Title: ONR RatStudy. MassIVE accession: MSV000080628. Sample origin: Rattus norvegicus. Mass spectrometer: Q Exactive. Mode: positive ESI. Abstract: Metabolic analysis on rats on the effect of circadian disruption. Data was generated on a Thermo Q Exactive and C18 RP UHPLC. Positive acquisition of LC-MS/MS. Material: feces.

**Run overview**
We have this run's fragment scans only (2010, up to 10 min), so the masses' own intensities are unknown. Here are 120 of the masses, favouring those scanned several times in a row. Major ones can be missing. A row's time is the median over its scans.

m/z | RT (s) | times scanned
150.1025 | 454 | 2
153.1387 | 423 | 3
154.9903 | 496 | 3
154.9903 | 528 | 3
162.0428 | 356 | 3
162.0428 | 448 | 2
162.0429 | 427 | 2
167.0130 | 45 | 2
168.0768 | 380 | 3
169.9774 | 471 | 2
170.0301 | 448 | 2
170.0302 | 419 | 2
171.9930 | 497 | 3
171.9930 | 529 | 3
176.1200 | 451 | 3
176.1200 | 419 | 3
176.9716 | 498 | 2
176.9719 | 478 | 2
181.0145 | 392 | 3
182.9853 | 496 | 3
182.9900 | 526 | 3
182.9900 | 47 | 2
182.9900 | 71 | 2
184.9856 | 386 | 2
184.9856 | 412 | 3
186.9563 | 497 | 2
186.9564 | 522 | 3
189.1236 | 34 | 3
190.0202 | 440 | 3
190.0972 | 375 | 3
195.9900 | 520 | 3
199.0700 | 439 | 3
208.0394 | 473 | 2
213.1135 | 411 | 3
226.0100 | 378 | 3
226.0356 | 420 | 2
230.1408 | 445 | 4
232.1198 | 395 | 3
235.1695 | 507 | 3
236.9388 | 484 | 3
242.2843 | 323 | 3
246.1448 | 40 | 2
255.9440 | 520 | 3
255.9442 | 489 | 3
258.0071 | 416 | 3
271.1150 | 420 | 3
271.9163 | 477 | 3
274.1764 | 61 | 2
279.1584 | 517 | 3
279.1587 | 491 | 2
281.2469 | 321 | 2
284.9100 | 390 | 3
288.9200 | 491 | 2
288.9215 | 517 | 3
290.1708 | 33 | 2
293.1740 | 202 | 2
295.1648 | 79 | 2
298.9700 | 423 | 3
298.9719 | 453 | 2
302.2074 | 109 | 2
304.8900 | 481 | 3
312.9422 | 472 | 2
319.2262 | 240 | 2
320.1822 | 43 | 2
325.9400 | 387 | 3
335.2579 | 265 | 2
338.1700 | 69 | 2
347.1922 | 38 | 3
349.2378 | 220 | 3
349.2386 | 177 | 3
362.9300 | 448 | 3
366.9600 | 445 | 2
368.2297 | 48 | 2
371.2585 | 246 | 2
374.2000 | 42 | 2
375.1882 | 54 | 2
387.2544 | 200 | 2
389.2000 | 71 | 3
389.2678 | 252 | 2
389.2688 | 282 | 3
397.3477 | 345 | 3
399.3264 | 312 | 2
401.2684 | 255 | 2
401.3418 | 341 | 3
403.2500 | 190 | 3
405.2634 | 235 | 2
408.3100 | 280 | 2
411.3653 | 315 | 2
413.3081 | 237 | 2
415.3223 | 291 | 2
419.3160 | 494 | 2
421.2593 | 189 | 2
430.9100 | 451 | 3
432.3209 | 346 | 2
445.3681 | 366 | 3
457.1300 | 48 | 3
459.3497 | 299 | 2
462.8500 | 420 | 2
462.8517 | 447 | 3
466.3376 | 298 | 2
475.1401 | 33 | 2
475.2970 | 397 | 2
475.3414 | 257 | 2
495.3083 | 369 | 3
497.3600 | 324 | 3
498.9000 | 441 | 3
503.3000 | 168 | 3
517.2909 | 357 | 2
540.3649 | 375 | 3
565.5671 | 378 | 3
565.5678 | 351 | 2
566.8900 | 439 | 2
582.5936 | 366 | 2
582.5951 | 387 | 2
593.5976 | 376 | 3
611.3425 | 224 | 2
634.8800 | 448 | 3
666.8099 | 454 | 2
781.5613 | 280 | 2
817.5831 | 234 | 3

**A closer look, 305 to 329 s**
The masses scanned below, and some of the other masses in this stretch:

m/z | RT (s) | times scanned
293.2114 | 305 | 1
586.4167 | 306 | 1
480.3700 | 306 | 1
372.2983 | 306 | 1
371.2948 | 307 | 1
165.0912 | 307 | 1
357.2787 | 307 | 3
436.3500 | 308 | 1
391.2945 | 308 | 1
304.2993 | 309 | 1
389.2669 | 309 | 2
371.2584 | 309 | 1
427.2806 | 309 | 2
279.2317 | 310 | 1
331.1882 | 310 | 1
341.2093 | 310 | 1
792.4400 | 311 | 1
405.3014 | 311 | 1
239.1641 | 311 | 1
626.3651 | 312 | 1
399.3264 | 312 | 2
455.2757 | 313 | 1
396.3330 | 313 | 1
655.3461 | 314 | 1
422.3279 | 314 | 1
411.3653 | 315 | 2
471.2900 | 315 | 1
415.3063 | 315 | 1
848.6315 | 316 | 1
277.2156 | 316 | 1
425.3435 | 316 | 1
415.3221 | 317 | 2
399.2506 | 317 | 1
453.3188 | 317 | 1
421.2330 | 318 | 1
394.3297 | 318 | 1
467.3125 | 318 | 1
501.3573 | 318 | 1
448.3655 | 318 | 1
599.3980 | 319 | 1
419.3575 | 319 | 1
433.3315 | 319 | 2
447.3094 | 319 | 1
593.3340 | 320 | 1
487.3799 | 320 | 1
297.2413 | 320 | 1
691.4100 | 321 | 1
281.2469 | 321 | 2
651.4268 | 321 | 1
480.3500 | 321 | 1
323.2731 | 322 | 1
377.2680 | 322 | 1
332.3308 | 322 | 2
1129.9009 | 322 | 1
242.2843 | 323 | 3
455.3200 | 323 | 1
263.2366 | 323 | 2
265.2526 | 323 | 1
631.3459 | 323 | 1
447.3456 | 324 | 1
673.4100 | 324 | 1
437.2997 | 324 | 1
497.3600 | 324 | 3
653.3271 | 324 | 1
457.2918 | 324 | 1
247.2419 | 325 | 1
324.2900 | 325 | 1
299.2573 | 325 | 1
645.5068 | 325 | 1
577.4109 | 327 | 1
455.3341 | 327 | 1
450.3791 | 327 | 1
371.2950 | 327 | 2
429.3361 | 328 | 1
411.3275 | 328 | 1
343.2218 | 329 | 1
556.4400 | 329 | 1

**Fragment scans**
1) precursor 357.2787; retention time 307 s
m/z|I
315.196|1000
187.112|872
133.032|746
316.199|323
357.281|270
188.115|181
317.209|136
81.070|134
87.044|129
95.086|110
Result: Ion formula probably C24H37O2+. A better scan would help confirm this. Some main peaks are unassigned, so the spectrum may be mixed.

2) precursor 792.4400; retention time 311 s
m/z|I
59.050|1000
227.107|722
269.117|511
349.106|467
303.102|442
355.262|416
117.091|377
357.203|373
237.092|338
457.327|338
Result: Fragments with one fitting formula: 59.050 C3H7O+.

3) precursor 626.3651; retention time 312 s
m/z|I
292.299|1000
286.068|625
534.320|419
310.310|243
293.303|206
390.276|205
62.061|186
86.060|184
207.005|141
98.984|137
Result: Ion formula probably C29H57NO11P+.
Peaks:
  534.320: C26H49NO8P+
  390.276: C20H41NO4P+
  310.310: C20H40NO+
  292.299: C20H38N+
  286.068: C8H17NO8P+
  207.005: C6H8O6P+
  98.984: H4O4P+
  86.060: C4H8NO+
  62.061: C2H8NO+

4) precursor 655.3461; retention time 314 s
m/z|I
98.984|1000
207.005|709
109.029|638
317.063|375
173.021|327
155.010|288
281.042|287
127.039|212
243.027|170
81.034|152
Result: A weak lead: PI 21:1, C30H55O13P, [M+H]+.
Peaks:
  317.063: C9H18O10P+
  281.042: C9H14O8P+
  243.027: C6H12O8P+
  207.005: C6H8O6P+
  173.021: C3H10O6P+
  155.010: C3H8O5P+
  127.039: C6H7O3+
  109.029: C6H5O2+
  98.984: H4O4P+
  81.034: C5H5O+

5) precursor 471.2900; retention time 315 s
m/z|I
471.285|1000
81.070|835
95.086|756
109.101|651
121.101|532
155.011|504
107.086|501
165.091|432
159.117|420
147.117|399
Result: Fragments with one fitting formula: 159.117 C12H15+, 147.117 C11H15+, 121.101 C9H13+, 109.101 C8H13+, 107.086 C8H11+, 95.086 C7H11+, 81.070 C6H9+.

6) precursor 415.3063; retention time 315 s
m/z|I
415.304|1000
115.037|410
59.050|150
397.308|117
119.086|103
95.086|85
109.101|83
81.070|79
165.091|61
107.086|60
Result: Fragments with one fitting formula: 119.086 C9H11+, 109.101 C8H13+, 107.086 C8H11+, 95.086 C7H11+, 81.070 C6H9+, 59.050 C3H7O+. Tentative formulas, best first: C24H39N4O2+ 0.11.

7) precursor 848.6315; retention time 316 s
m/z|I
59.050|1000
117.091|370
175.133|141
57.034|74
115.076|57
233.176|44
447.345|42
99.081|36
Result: Likely CC(O)COC(C)COC(C)COC(C)COC(C)COC(C)COC(C)COC(C)COC(C)COC(C)COC(C)COC(C)COC(C)COC(C)CO (C42H86O15, [M+NH4]+). Class: Organooxygen compounds.
Possible structures for C42H86O15 [M+NH4]+ (probability):
  0.78 CC(O)COC(C)COC(C)COC(C)COC(C)COC(C)COC(C)COC(C)COC(C)COC(C)COC(C)COC(C)COC(C)COC(C)CO
  0.22 none of these
Peaks:
  447.345: C28H47O4+
  233.176: C12H25O4+
  175.133: C9H19O3+
  117.091: C6H13O2+
  115.076: C6H11O2+
  59.050: C3H7O+
  57.034: C3H5O+

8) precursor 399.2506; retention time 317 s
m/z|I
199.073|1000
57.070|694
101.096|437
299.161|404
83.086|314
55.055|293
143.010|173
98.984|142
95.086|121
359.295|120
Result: [M+H]+ of C18H39O7P: Tri(butoxyethyl)phosphate, CCCCOCCOP(=O)(OCCOCCCC)OCCOCCCC. Class: Organic phosphoric acids and derivatives.
Possible structures for C18H39O7P [M+H]+ (probability):
  0.94 Tri(butoxyethyl)phosphate, CCCCOCCOP(=O)(OCCOCCCC)OCCOCCCC
  0.06 none of these
Peaks:
  299.161: C12H28O6P+ (*OP(=O)(OCCOCCCC)OCCOCCCC)
  199.073: C6H16O5P+
  143.010: C2H8O5P+
  101.096: C6H13O+ (*CCOCCCC)
  98.984: H4O4P+
  95.086: C7H11+
  83.086: C6H11+
  57.070: C4H9+ (*CCCC)
  55.055: C4H7+

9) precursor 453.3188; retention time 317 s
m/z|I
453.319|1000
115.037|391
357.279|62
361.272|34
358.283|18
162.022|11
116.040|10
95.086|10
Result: Ion formula probably C24H46NaO6+.
Peaks:
  453.319: C24H46NaO6+ (precursor)
  357.279: C24H37O2+
  115.037: C3H8NaO3+

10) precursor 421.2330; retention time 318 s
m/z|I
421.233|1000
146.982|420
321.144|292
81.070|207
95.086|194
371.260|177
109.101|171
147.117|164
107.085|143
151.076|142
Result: Comes out with scan 8, and the two masses fit one molecule, C18H39O7P, as [M+H]+ there and [M+Na]+ here. [M+Na]+ of C18H39O7P: Tri(butoxyethyl)phosphate, CCCCOCCOP(=O)(OCCOCCCC)OCCOCCCC. A better scan would help confirm this.
Possible structures for C18H39O7P [M+Na]+ (probability):
  0.93 Tri(butoxyethyl)phosphate, CCCCOCCOP(=O)(OCCOCCCC)OCCOCCCC
  0.07 none of these
Peaks:
  421.233: C18H39NaO7P+ (precursor)
  321.144: C12H27NaO6P+
  151.076: C9H11O2+
  147.117: C11H15+
  146.982: C2H5NaO4P+
  109.101: C8H13+
  107.085: C8H11+
  95.086: C7H11+
  81.070: C6H9+

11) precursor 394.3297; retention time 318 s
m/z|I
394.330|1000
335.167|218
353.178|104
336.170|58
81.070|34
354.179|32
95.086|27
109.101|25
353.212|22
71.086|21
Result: Ion formula probably C22H45NNaO3+. This ion alone may not settle the call.

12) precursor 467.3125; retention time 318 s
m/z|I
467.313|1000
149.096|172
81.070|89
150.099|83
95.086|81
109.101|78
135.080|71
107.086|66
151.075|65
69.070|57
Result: Fragments with one fitting formula: 109.101 C8H13+, 107.086 C8H11+, 95.086 C7H11+, 81.070 C6H9+, 69.070 C5H9+. Tentative formulas, best first: C25H43N2O6+ 0.16.

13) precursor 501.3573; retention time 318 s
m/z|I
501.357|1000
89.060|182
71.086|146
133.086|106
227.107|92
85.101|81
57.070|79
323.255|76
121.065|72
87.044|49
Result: Ion formula probably C29H50NaO5+. A better scan would help confirm this.
Peaks:
  501.357: C29H50NaO5+ (precursor)
  323.255: C18H36NaO3+
  227.107: C15H15O2+
  121.065: C8H9O+
  87.044: C4H7O2+
  85.101: C6H13+
  71.086: C5H11+
  57.070: C4H9+

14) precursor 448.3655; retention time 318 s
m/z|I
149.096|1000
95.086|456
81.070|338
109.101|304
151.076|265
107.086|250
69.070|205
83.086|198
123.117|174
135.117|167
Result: [M+NH4]+ of C24H46O6; a weak lead is Diglyceryl monooleate, CCCCCCCCC=CCCCCCCCC(=O)OCC(O)COCC(O)CO or something close to it. Class: Glycerolipids.
Possible structures for C24H46O6 [M+NH4]+ (probability):
  0.28 Diglyceryl monooleate, CCCCCCCCC=CCCCCCCCC(=O)OCC(O)COCC(O)CO
  0.09 [2-(2,3-dihydroxypropoxy)-3-hydroxypropyl] octadec-9-enoate, CCCCCCCCC=CCCCCCCCC(=O)OCC(CO)OCC(O)CO
  0.06 CCCCCCCCC=CCCCCCCCC(=O)OC(CO)COCC(O)CO
  0.57 none of these
Peaks:
  151.076: C9H11O2+
  149.096: C10H13O+
  135.117: C10H15+
  123.117: C9H15+
  109.101: C8H13+
  107.086: C8H11+
  95.086: C7H11+
  83.086: C6H11+
  81.070: C6H9+
  69.070: C5H9+

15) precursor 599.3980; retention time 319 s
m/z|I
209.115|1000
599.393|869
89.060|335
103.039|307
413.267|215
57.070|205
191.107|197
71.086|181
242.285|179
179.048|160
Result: Fragments with one fitting formula: 103.039 C4H7O3+, 89.060 C4H9O2+, 71.086 C5H11+, 57.070 C4H9+. Often a marker: 89.060 (polyethylene glycol unit); isomers are possible.

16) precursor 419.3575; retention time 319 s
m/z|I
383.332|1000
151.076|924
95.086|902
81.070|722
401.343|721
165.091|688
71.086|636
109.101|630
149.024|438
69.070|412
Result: Fragments with one fitting formula: 109.101 C8H13+, 95.086 C7H11+, 81.070 C6H9+, 71.086 C5H11+, 69.070 C5H9+.

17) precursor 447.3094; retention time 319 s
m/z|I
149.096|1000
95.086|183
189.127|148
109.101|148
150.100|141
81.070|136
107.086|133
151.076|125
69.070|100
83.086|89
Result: Tentative formulas, best first: C27H43O5+ 0.87. If C27H43O5+: peaks explained: 189.127 C13H17O+, 151.076 C9H11O2+, 149.096 C10H13O+, 109.101 C8H13+, 107.086 C8H11+, 95.086 C7H11+, 83.086 C6H11+, 81.070 C6H9+, 69.070 C5H9+.

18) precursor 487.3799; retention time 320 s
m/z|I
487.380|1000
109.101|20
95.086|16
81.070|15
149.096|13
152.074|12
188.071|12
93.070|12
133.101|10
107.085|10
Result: Ion formula probably C29H52NaO4+.
Peaks:
  487.380: C29H52NaO4+ (precursor)
  149.096: C10H13O+
  133.101: C10H13+
  109.101: C8H13+
  107.085: C8H11+
  95.086: C7H11+
  93.070: C7H9+
  81.070: C6H9+

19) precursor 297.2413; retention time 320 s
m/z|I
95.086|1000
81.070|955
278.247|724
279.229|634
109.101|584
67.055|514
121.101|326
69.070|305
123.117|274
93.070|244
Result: Ion formula C18H33O3+; adduct and structure open. A better scan would help confirm this.
Peaks:
  123.117: C9H15+
  121.101: C9H13+
  109.101: C8H13+
  95.086: C7H11+
  93.070: C7H9+
  81.070: C6H9+
  69.070: C5H9+
  67.055: C5H7+

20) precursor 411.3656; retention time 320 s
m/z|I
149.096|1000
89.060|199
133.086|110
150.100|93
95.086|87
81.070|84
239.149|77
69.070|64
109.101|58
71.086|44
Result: Fragments with one fitting formula: 109.101 C8H13+, 95.086 C7H11+, 89.060 C4H9O2+, 81.070 C6H9+, 69.070 C5H9+. Often a marker: 89.060 (polyethylene glycol unit); isomers are possible.

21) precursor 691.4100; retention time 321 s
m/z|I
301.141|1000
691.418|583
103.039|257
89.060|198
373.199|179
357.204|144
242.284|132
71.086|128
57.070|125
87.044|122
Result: Fragments with one fitting formula: 103.039 C4H7O3+, 89.060 C4H9O2+, 87.044 C4H7O2+, 71.086 C5H11+, 57.070 C4H9+. Often a marker: 89.060 (polyethylene glycol unit); isomers are possible.

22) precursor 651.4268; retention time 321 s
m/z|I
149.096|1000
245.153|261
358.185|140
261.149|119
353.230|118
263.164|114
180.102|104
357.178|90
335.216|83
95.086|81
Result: Fragments with one fitting formula: 95.086 C7H11+.

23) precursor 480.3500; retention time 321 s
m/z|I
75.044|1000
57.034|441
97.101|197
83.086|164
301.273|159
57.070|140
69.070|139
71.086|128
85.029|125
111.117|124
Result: Fragments with one fitting formula: 111.117 C8H15+, 97.101 C7H13+, 85.029 C4H5O2+, 83.086 C6H11+, 75.044 C3H7O2+, 71.086 C5H11+, 69.070 C5H9+, 57.070 C4H9+, 57.034 C3H5O+. Tentative formulas, best first: C28H50NO3S+ 0.43; C31H46NO3+ 0.16; C24H50NO8+ 0.09.

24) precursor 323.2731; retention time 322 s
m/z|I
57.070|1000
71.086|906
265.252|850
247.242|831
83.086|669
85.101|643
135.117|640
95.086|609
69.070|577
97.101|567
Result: Ion formula probably C24H35+. This ion alone may not settle the call.
Peaks:
  247.242: C18H31+
  135.117: C10H15+
  97.101: C7H13+
  95.086: C7H11+
  85.101: C6H13+
  83.086: C6H11+
  71.086: C5H11+
  69.070: C5H9+
  57.070: C4H9+

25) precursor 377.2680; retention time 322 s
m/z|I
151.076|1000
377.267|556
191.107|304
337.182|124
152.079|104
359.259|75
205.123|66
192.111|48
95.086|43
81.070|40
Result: Tentatively 9'-Carboxy-gamma-chromanol, Cc1c(O)cc2c(c1C)OC(C)(CCCC(C)CCCC(C)C(=O)O)CC2 (C23H36O4, [M+H]+). Class: Benzopyrans.
Possible structures for C23H36O4 [M+H]+ (probability):
  0.68 9'-Carboxy-gamma-chromanol, Cc1c(O)cc2c(c1C)OC(C)(CCCC(C)CCCC(C)C(=O)O)CC2
  0.32 none of these
Peaks:
  377.267: C23H37O4+ (precursor)
  359.259: C23H35O3+
  205.123: C13H17O2+
  191.107: C12H15O2+
  151.076: C9H11O2+
  95.086: C7H11+
  81.070: C6H9+

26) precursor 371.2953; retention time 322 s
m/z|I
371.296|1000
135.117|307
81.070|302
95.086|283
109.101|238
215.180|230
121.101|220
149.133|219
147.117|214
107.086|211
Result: [M+H-2H2O]+ of C25H42O4; probably Methyl Deoxycholate, COC(=O)CCC(C)C1CCC2C3CCC4CC(O)CCC4(C)C3CC(O)C12C or a near isomer. Class: Steroids and steroid derivatives.
Possible structures (probability):
  0.48 Methyl Deoxycholate, COC(=O)CCC(C)C1CCC2C3CCC4CC(O)CCC4(C)C3CC(O)C12C as [M+H-2H2O]+
  0.06 COC(=O)CCC(C)C1CCC2C3C(O)CC4CC(O)CCC4(C)C3CCC12C as [M+H-2H2O]+
  0.05 COC(=O)CCC(C)C1CCC2C3CCC4C=CCCC4(C)C3CC(O)C12C as [M+H-H2O]+
  0.05 COC(=O)CCC(C)C1CCC2C3CCC4CC(O)CCC4(C)C3C(O)CC12C as [M+H-2H2O]+
  0.03 CC(CCC(=O)O)C1(C)CCC2C3C(O)CC4CC(O)CCC4(C)C3CCC21C as [M+H-2H2O]+
  0.33 none of these
Peaks:
  371.296: C25H39O2+ (precursor)
  215.180: C16H23+
  149.133: C11H17+
  147.117: C11H15+
  135.117: C10H15+
  121.101: C9H13+
  109.101: C8H13+
  107.086: C8H11+
  95.086: C7H11+
  81.070: C6H9+

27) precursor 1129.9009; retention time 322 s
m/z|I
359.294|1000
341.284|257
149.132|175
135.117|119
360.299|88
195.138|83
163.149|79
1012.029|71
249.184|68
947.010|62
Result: Fragments with one fitting formula: 163.149 C12H19+, 149.132 C11H17+, 135.117 C10H15+.

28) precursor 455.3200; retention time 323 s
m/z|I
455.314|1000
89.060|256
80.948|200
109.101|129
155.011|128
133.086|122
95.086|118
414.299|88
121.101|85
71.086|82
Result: Fragments with one fitting formula: 121.101 C9H13+, 109.101 C8H13+, 95.086 C7H11+, 89.060 C4H9O2+, 71.086 C5H11+. Often a marker: 89.060 (polyethylene glycol unit); isomers are possible.

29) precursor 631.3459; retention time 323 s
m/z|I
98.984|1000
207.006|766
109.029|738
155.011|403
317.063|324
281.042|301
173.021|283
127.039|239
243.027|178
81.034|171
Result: Ion formula probably C33H52NaO10+. This ion alone may not settle the call.
Peaks:
  317.063: C14H14NaO7+
  243.027: C11H8NaO5+
  173.021: C8H6NaO3+
  127.039: C6H7O3+
  109.029: C6H5O2+
  81.034: C5H5O+

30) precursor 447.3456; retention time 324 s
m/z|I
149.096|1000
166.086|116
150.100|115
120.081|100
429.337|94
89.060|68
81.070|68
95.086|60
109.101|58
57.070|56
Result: Tentative formulas, best first: C23H47N2O6+ 0.51. Top candidate: [M+H]+ of C23H46N2O6. If C23H47N2O6+: fragment formulas: 166.086 C9H12NO2+, 149.096 C10H13O+, 120.081 C8H10N+, 109.101 C8H13+, 95.086 C7H11+, 81.070 C6H9+, 57.070 C4H9+.

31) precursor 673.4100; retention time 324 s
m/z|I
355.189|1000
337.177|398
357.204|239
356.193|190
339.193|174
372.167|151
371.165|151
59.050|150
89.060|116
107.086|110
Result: Fragments with one fitting formula: 107.086 C8H11+, 89.060 C4H9O2+, 59.050 C3H7O+.

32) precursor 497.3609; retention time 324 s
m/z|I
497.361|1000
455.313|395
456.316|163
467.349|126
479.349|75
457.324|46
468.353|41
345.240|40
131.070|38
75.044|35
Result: Ion formula probably C30H50NaO4+. A better scan would help confirm this.
Possible structures for C30H50O4 [M+Na]+ (probability):
  0.12 CC(C)=CCCC(C)=CC(O)CC(C)=CCCC1(C)C(CCCO)C(=C(C)C=O)CCC1(C)O
  0.06 Isoiridogermanal, CC(C)=CCCC(C)=CCC(O)C(C)=CCCC1(C)C(CCCO)C(=C(C)C=O)CCC1(C)O
  0.82 none of these
Peaks:
  497.361: C30H50NaO4+ (precursor)
  479.349: C30H48NaO3+
  467.349: C29H48NaO3+
  455.313: C27H44NaO4+
  131.070: C6H11O3+
  75.044: C3H7O2+

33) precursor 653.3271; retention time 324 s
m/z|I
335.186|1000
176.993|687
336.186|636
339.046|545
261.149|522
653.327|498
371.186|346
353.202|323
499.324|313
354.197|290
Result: Not annotated.

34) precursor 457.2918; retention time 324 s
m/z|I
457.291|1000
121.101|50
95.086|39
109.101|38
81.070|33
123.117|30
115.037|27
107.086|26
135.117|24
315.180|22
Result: Tentative formulas, best first: C23H41N2O7+ 0.53. Top candidate: [M+H]+ of C23H40N2O7. If C23H41N2O7+: fragments: 315.180 C16H27O6+, 135.117 C10H15+, 123.117 C9H15+, 121.101 C9H13+, 109.101 C8H13+, 107.086 C8H11+, 95.086 C7H11+, 81.070 C6H9+.

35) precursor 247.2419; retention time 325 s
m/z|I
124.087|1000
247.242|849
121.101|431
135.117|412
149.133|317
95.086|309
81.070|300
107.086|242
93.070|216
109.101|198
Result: Ion formula C18H31+; adduct and structure open.
Possible structures (probability):
  0.16 octadeca-7,9,12-trien-6-ol, CCCCCC=CCC=CC=CC(O)CCCCC as [M+H-H2O]+
  0.08 octadeca-9,12,15-trien-8-ol, CCC=CCC=CCC=CC(O)CCCCCCC as [M+H-H2O]+
  0.06 octadeca-3,6,9,12-tetraene, CCC=CCC=CCC=CCC=CCCCCC as [M+H]+
  0.70 none of these
Peaks:
  247.242: C18H31+ (precursor)
  149.133: C11H17+
  135.117: C10H15+
  121.101: C9H13+
  109.101: C8H13+
  107.086: C8H11+
  95.086: C7H11+
  93.070: C7H9+
  81.070: C6H9+

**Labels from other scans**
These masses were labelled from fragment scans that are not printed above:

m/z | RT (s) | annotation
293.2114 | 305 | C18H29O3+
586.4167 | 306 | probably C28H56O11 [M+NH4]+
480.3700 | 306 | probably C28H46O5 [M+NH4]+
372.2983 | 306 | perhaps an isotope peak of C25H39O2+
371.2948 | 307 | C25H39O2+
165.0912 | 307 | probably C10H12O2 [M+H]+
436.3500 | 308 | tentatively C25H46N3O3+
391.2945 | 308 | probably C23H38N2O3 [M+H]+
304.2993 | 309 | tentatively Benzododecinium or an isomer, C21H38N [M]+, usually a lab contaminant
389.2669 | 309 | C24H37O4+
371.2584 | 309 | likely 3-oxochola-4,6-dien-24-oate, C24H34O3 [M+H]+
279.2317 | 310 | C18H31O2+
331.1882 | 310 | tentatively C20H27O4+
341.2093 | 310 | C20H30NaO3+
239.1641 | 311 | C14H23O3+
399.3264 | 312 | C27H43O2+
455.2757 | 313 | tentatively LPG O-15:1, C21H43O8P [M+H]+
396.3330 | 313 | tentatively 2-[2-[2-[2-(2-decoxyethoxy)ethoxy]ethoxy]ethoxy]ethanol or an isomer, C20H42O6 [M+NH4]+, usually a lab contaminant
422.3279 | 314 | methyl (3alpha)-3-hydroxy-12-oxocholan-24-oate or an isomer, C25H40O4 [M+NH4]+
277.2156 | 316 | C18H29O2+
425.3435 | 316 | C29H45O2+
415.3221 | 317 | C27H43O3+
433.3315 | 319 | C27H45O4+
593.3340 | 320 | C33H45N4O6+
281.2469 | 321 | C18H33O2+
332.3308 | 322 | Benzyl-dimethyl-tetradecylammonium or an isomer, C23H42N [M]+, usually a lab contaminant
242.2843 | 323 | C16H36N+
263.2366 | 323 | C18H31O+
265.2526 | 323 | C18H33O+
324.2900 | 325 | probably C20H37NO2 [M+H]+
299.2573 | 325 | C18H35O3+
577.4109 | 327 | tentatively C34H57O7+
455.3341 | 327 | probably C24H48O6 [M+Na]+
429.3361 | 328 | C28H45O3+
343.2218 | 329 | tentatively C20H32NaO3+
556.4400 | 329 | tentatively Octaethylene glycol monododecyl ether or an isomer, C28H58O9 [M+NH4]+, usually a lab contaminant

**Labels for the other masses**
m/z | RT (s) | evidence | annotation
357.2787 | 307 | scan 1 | tentatively C24H37O2+ (the spectrum may be mixed)
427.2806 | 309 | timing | probably [M+Na]+ of the molecule that gives 422.3279 (C25H40O4)
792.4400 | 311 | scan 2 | no label
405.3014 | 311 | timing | probably [M+H]+ of the molecule that gives 422.3279 (C25H40O4)
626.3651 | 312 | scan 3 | tentatively C29H57NO11P+
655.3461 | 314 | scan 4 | tentatively PI 21:1, C30H55O13P [M+H]+
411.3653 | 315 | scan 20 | no label
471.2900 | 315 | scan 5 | no label
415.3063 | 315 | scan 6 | no label
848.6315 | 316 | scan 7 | likely CC(O)COC(C)COC(C)COC(C)COC(C)COC(C)COC(C)COC(C)COC(C)COC(C)COC(C)COC(C)COC(C)COC(C)CO, C42H86O15 [M+NH4]+, usually a lab contaminant
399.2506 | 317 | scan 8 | Tri(butoxyethyl)phosphate, C18H39O7P [M+H]+, usually a lab contaminant
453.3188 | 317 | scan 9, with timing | probably [M+Na]+ of the molecule that gives 448.3655 (tentatively Diglyceryl monooleate or an isomer)
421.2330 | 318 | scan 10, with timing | probably [M+Na]+ of the molecule that gives 399.2506 (Tri(butoxyethyl)phosphate), usually a lab contaminant
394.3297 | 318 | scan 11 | tentatively C22H45NNaO3+
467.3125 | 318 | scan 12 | no label
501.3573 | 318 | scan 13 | tentatively C29H50NaO5+
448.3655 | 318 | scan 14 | tentatively Diglyceryl monooleate or an isomer, C24H46O6 [M+NH4]+
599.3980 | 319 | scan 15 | no label
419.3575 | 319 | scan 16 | no label
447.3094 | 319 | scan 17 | no label
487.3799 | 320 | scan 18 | tentatively C29H52NaO4+
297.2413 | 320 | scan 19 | probably C18H33O3+
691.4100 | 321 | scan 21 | no label
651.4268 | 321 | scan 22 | no label
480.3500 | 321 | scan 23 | no label
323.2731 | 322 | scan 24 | tentatively C24H35+
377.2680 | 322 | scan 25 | tentatively 9'-Carboxy-gamma-chromanol, C23H36O4 [M+H]+
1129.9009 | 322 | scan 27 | no label
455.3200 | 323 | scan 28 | no label
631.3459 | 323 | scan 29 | tentatively C33H52NaO10+
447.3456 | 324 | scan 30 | no label
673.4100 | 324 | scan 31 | no label
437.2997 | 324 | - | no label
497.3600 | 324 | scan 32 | tentatively C30H50NaO4+
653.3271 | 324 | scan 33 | no label
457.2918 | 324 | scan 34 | no label
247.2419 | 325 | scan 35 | C18H31+
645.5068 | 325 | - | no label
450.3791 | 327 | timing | probably [M+NH4]+ of the molecule that gives 455.3341 (C24H48O6)
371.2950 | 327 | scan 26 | likely Methyl Deoxycholate or an isomer, C25H42O4 [M+H-2H2O]+
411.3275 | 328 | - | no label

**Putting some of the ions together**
- At 314 s, 3 masses probably come from one molecule, methyl (3alpha)-3-hydroxy-12-oxocholan-24-oate or an isomer (C25H40O4): 422.3279 [M+NH4]+, 405.3014 [M+H]+ and 427.2806 [M+Na]+.
- At 317 s, 2 masses probably come from one molecule, Tri(butoxyethyl)phosphate (C18H39O7P), usually a lab contaminant: 399.2506 [M+H]+ and 421.2330 [M+Na]+.
- At 318 s, 2 masses probably come from one molecule, tentatively Diglyceryl monooleate or an isomer (C24H46O6): 448.3655 [M+NH4]+ and 453.3188 [M+Na]+.
- At 327 s, 2 masses probably come from one molecule, C24H48O6: 455.3341 [M+Na]+ and 450.3791 [M+NH4]+.